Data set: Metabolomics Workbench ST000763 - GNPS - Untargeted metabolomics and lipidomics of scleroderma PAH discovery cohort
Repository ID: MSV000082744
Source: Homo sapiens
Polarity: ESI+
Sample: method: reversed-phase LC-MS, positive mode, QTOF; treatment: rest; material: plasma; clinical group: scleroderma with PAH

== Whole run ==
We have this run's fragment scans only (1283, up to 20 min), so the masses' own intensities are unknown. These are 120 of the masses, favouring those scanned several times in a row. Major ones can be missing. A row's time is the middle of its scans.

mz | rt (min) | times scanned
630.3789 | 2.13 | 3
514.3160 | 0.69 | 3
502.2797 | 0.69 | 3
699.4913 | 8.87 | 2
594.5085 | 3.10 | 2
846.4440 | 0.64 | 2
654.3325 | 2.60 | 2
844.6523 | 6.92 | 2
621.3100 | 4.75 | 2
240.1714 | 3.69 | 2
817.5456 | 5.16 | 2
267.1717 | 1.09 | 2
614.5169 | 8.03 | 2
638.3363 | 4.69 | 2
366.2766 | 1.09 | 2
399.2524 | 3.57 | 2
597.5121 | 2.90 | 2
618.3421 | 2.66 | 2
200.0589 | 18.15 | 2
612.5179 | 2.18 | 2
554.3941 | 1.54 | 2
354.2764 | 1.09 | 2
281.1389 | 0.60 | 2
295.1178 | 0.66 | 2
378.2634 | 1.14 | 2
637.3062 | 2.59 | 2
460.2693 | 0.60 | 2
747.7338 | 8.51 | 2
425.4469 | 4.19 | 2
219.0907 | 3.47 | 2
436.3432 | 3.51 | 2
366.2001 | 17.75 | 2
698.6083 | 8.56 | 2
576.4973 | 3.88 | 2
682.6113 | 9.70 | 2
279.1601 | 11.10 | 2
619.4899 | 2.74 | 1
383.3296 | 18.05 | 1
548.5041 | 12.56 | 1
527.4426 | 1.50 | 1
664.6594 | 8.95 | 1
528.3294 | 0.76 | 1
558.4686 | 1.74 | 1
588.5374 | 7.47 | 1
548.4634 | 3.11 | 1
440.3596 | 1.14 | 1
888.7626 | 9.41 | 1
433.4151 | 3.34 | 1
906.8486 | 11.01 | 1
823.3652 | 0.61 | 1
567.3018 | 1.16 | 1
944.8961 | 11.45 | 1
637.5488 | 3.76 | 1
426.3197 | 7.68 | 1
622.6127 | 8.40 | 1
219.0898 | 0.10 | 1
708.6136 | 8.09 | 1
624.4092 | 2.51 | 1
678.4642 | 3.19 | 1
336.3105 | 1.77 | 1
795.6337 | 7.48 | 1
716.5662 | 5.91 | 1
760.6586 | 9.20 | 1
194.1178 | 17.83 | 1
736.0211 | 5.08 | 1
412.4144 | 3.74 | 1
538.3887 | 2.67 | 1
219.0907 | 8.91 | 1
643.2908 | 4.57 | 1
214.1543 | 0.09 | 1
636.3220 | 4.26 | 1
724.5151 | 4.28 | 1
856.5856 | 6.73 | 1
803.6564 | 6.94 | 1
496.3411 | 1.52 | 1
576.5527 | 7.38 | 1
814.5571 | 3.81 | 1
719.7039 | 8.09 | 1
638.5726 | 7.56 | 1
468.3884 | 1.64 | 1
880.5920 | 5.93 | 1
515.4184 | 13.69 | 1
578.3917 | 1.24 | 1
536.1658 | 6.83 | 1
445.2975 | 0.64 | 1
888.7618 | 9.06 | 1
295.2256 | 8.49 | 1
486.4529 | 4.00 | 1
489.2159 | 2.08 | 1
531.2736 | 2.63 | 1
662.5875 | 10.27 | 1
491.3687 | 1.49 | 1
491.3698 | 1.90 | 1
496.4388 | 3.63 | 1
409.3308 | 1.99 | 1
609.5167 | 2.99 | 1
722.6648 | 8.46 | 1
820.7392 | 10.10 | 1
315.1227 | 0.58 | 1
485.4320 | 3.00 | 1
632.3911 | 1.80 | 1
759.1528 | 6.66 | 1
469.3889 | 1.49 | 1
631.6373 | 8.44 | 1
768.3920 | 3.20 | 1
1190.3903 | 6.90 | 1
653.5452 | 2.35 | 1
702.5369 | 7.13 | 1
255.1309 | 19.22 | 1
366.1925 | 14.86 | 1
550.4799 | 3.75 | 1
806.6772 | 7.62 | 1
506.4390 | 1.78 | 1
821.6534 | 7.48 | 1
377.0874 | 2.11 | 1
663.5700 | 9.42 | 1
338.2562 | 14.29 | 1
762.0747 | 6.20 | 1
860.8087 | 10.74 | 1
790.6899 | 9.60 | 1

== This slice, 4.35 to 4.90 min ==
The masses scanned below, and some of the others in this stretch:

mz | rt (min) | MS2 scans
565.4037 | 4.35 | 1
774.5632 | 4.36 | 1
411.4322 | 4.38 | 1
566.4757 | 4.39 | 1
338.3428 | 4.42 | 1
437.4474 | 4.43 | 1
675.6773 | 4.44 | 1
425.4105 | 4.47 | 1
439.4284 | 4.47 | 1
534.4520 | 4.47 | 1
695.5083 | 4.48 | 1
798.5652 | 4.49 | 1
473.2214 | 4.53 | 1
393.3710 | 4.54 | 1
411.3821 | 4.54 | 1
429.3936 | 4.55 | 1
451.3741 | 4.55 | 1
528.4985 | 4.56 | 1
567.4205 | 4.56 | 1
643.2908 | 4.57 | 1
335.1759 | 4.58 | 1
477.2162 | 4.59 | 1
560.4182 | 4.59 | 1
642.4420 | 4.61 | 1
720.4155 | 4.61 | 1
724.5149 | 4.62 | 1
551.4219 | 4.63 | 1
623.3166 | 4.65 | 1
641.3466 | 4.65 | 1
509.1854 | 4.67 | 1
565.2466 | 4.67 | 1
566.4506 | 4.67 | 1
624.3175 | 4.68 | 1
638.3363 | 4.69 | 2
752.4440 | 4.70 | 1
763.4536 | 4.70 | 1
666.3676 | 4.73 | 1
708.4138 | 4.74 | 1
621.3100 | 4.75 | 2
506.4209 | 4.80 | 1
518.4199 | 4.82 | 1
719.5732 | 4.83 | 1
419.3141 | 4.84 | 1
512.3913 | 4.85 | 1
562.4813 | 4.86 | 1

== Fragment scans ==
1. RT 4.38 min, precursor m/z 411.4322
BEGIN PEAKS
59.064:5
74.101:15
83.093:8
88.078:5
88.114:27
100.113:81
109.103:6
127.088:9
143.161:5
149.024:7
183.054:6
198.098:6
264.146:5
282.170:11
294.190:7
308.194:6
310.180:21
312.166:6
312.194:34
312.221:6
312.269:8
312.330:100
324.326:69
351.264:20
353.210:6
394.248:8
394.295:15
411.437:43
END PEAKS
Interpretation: Tentative composition C26H55N2O+. A better scan would help confirm this.

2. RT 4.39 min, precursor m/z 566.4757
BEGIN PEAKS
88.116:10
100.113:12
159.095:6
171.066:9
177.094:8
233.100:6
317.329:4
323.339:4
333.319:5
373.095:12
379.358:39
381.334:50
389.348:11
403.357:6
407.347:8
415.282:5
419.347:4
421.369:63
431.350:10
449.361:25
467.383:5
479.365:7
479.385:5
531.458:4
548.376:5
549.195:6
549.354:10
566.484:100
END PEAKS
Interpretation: Tentative composition C34H64NO5+. (p = 0.56).
Assigned peaks:
  100.113 = C6H14N+
  171.066 = C8H11O4+
  379.358 = C25H47O2+
  381.334 = C24H45O3+
  403.357 = C27H47O2+
  421.369 = C27H49O3+
  449.361 = C28H49O4+
  566.484 = C34H64NO5+ precursor

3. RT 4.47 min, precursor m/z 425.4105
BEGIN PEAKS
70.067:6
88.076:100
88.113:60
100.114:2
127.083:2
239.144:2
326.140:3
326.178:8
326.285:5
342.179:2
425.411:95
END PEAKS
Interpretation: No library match. Formula candidates: C26H53N2O2+, score 0.69. The first would be C26H52N2O2 as [M+H]+. If C26H53N2O2+: assigned product ions: 88.113 C5H14N+, 88.076 C4H10NO+.

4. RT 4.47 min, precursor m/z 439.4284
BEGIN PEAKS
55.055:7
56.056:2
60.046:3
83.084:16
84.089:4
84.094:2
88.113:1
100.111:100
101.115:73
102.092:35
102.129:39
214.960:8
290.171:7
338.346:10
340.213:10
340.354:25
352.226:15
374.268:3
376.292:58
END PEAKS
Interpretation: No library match. Formula: undetermined. Low-mass fragments fit 102.092 C5H12NO+, 100.111 C6H14N+, 55.055 C4H7+.

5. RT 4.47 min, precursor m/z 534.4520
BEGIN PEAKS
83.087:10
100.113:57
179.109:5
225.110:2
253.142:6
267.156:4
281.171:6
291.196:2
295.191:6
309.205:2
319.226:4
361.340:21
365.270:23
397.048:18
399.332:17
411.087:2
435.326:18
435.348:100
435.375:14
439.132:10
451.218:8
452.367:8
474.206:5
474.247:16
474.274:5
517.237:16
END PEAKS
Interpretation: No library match. Formula candidates: C33H60NO4+, score 0.54. If C33H60NO4+: fragments: 435.348 C27H47O4+, 365.270 C22H37O4+, 319.226 C20H31O3+, 295.191 C17H27O4+, 253.142 C14H21O4+.

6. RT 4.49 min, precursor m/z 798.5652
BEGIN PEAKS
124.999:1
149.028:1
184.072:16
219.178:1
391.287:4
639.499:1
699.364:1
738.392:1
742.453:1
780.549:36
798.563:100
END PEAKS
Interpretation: Ion C44H81NO9P+, likely [M+H]+ of C44H80NO9P; structure open. (p = 0.90). Likely class: Glycerophospholipids.
Assigned peaks:
  391.287 = C24H39O4+
  780.549 = C44H79NO8P+ (loss of H2O)
  798.563 = C44H81NO9P+ precursor

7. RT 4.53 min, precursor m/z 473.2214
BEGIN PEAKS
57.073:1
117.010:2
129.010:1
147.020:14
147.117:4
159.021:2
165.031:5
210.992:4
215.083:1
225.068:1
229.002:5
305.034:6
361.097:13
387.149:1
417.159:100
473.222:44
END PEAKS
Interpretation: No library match. Formula candidates: C23H39O6P2+, score 0.28. Neutral losses: C4H8 to 417.159.

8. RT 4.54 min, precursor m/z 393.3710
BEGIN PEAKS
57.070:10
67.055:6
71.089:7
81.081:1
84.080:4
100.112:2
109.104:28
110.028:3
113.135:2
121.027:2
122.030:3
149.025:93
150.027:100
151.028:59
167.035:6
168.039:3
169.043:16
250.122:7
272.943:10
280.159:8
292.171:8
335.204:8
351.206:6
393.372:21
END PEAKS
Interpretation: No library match. Formula: undetermined. Low-mass fragments fit 67.055 C5H7+, 57.070 C4H9+.

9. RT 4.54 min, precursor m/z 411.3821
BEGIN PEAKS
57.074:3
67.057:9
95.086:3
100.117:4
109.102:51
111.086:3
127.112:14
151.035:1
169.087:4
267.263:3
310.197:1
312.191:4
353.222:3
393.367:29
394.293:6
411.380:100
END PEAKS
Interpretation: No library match. Formula: undetermined. Low-mass fragments fit 109.102 C8H13+, 95.086 C7H11+.

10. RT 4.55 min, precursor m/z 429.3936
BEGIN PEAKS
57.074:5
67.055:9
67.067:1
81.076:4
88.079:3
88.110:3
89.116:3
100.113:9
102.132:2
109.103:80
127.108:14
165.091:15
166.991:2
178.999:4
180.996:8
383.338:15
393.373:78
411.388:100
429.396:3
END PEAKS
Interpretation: Tentative composition C26H53O4+. Another ion of the same compound would help confirm this.

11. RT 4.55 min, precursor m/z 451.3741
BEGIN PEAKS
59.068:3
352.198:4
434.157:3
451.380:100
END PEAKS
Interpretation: Composition C26H52NaO4+; not identified further. Another ion of the same compound would help confirm this.

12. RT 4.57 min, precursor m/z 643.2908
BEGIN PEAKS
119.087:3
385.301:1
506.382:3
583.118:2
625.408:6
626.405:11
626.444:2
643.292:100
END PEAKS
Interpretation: Composition C33H50NaO7P2+; not identified further. Another ion of the same compound would help confirm this.

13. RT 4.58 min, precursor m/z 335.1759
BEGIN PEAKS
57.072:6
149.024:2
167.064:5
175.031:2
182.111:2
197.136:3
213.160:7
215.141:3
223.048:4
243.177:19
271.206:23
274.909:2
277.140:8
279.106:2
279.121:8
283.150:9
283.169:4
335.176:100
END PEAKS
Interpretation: Tentative composition C19H28O3P+. Possibly formed in the source.

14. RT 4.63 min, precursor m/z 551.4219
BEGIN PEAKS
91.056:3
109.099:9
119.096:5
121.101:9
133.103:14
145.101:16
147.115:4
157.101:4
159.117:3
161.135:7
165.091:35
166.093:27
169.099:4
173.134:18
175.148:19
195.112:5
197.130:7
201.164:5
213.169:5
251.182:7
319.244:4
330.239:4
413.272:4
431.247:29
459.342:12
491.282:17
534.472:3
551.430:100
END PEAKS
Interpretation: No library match. Formula: undetermined. Low-mass fragments fit 173.134 C13H17+, 159.117 C12H15+, 157.101 C12H13+, 145.101 C11H13+.

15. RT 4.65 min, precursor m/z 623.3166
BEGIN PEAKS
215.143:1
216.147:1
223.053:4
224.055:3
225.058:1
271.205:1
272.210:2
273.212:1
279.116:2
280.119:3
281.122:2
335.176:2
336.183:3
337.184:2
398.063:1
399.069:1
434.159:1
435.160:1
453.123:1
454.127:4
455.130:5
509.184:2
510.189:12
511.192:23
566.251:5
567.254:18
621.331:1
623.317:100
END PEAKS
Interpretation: Tentative composition C33H51O7P2+. What was isolated is the M+2 isotope of that ion.

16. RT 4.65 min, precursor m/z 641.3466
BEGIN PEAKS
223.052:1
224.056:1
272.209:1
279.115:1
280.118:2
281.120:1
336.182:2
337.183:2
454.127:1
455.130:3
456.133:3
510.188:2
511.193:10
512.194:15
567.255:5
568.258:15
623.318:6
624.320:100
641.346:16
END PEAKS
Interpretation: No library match. Formula candidates: C41H45N4O3+, score 0.30. Neutral losses: NH3 to 624.320.

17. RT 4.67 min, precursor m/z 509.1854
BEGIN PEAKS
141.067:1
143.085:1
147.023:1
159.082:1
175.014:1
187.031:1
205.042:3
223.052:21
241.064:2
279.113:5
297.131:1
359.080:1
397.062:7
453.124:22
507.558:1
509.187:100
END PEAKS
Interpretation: Likely metal adduct ion. (p = 0.66)

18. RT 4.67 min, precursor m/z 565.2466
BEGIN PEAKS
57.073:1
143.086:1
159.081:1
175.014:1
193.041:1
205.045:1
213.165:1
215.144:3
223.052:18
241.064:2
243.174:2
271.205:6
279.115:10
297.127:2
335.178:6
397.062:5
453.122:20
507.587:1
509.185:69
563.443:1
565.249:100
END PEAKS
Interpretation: Tentative composition C29H43O7P2+. (p = 0.58).
Assigned peaks:
  223.052 = C11H12O3P+
  271.205 = C19H27O+
  397.062 = C17H19O7P2+
  453.122 = C21H27O7P2+
  509.185 = C25H35O7P2+ (loss of C4H8)
  565.249 = C29H43O7P2+ precursor

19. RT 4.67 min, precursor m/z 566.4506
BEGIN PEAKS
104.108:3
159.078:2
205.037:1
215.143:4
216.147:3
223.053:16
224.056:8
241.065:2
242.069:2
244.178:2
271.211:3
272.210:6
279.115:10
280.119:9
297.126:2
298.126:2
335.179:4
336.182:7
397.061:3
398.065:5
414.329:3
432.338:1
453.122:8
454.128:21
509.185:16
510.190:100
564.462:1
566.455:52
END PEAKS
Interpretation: Tentative composition C30H65NO6P+.

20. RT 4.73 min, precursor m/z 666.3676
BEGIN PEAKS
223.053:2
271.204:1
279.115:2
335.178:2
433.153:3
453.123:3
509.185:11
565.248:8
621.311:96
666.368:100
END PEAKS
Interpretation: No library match. Formula candidates: C31H56NO14+, score 0.26. Neutral losses: C2H7N to 621.311.

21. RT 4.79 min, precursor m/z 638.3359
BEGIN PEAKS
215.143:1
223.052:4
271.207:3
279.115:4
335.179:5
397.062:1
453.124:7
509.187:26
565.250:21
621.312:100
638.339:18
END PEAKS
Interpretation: Tentative composition C33H54NO7P2+. (p = 0.59).
Structure candidates for C33H50O7P2 [M+NH4]+, most likely first:
  CC(C)(C)c1ccc(OP2OCC3(CO2)COP(=O)(Oc2ccc(C(C)(C)C)cc2C(C)(C)C)OC3)c(C(C)(C)C)c1 39%
  other 61%
Assigned peaks:
  453.124 = C21H27O7P2+
  509.187 = C25H35O7P2+
  565.250 = C29H43O7P2+ (loss of C4H11N)
  621.312 = C33H51O7P2+ (loss of NH3)
  638.339 = C33H54NO7P2+ precursor

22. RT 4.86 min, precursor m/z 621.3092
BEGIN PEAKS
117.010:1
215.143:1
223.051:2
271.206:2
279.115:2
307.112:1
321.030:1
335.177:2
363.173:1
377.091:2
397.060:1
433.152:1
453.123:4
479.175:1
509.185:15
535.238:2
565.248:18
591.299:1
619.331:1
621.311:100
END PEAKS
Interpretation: Tentative composition C33H51O7P2+. (p = 0.62).
Structure candidates for C33H50O7P2 [M+H]+, most likely first:
  CC(C)(C)c1ccc(OP2OCC3(CO2)COP(=O)(Oc2ccc(C(C)(C)C)cc2C(C)(C)C)OC3)c(C(C)(C)C)c1 39%
  other 61%
Assigned peaks:
  271.206 = C19H27O+
  377.091 = C15H23O7P2+
  397.060 = C17H19O7P2+
  433.152 = C19H31O7P2+
  453.123 = C21H27O7P2+
  479.175 = C24H33O6P2+
  509.185 = C25H35O7P2+
  535.238 = C28H41O6P2+ (loss of C5H10O)
  565.248 = C29H43O7P2+ (loss of C4H8)
  591.299 = C32H49O6P2+ (loss of CH2O)
  621.311 = C33H51O7P2+ precursor

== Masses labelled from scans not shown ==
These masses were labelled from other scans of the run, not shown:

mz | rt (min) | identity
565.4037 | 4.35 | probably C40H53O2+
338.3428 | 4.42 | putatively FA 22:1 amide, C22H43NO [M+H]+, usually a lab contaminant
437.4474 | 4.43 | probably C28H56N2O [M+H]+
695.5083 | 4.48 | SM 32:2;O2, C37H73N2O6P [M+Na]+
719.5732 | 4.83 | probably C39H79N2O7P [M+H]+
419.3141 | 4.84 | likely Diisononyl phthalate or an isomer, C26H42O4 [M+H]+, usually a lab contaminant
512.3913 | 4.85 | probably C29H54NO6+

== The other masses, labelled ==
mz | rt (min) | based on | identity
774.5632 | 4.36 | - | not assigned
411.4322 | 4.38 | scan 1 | tentatively C26H55N2O+
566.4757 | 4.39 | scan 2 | tentatively C34H64NO5+
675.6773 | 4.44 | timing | probably [2M+H]+ of the molecule that gives 338.3428 (putatively FA 22:1 amide), usually a lab contaminant
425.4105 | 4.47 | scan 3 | not assigned
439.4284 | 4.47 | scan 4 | not assigned
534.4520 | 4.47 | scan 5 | not assigned
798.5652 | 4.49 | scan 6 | probably C44H80NO9P [M+H]+
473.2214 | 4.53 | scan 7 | not assigned
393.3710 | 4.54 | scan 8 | not assigned
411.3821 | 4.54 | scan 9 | not assigned
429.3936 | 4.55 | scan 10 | tentatively C26H53O4+
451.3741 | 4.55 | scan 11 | probably C26H52NaO4+
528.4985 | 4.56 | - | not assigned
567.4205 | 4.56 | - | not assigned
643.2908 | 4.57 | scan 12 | probably C33H50NaO7P2+
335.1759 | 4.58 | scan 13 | tentatively C19H28O3P+
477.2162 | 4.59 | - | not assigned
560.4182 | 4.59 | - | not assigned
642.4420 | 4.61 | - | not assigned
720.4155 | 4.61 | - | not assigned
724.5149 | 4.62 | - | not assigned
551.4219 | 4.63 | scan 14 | not assigned
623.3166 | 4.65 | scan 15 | perhaps an isotope peak of C33H51O7P2+
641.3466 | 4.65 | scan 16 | not assigned
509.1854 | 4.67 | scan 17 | probably a metal adduct ion
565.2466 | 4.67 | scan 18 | tentatively C29H43O7P2+
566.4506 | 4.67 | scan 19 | tentatively C30H65NO6P+
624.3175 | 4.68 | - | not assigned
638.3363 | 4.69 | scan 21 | tentatively C33H54NO7P2+
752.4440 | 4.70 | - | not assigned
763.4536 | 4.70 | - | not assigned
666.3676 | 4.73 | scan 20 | not assigned
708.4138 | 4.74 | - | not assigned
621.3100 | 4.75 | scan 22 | tentatively C33H51O7P2+
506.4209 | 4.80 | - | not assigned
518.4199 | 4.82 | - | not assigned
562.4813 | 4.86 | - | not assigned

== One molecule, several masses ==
- At 4.42 min, 2 masses probably come from one molecule, putatively FA 22:1 amide (C22H43NO), usually a lab contaminant: 338.3428 [M+H]+ and 675.6773 [2M+H]+.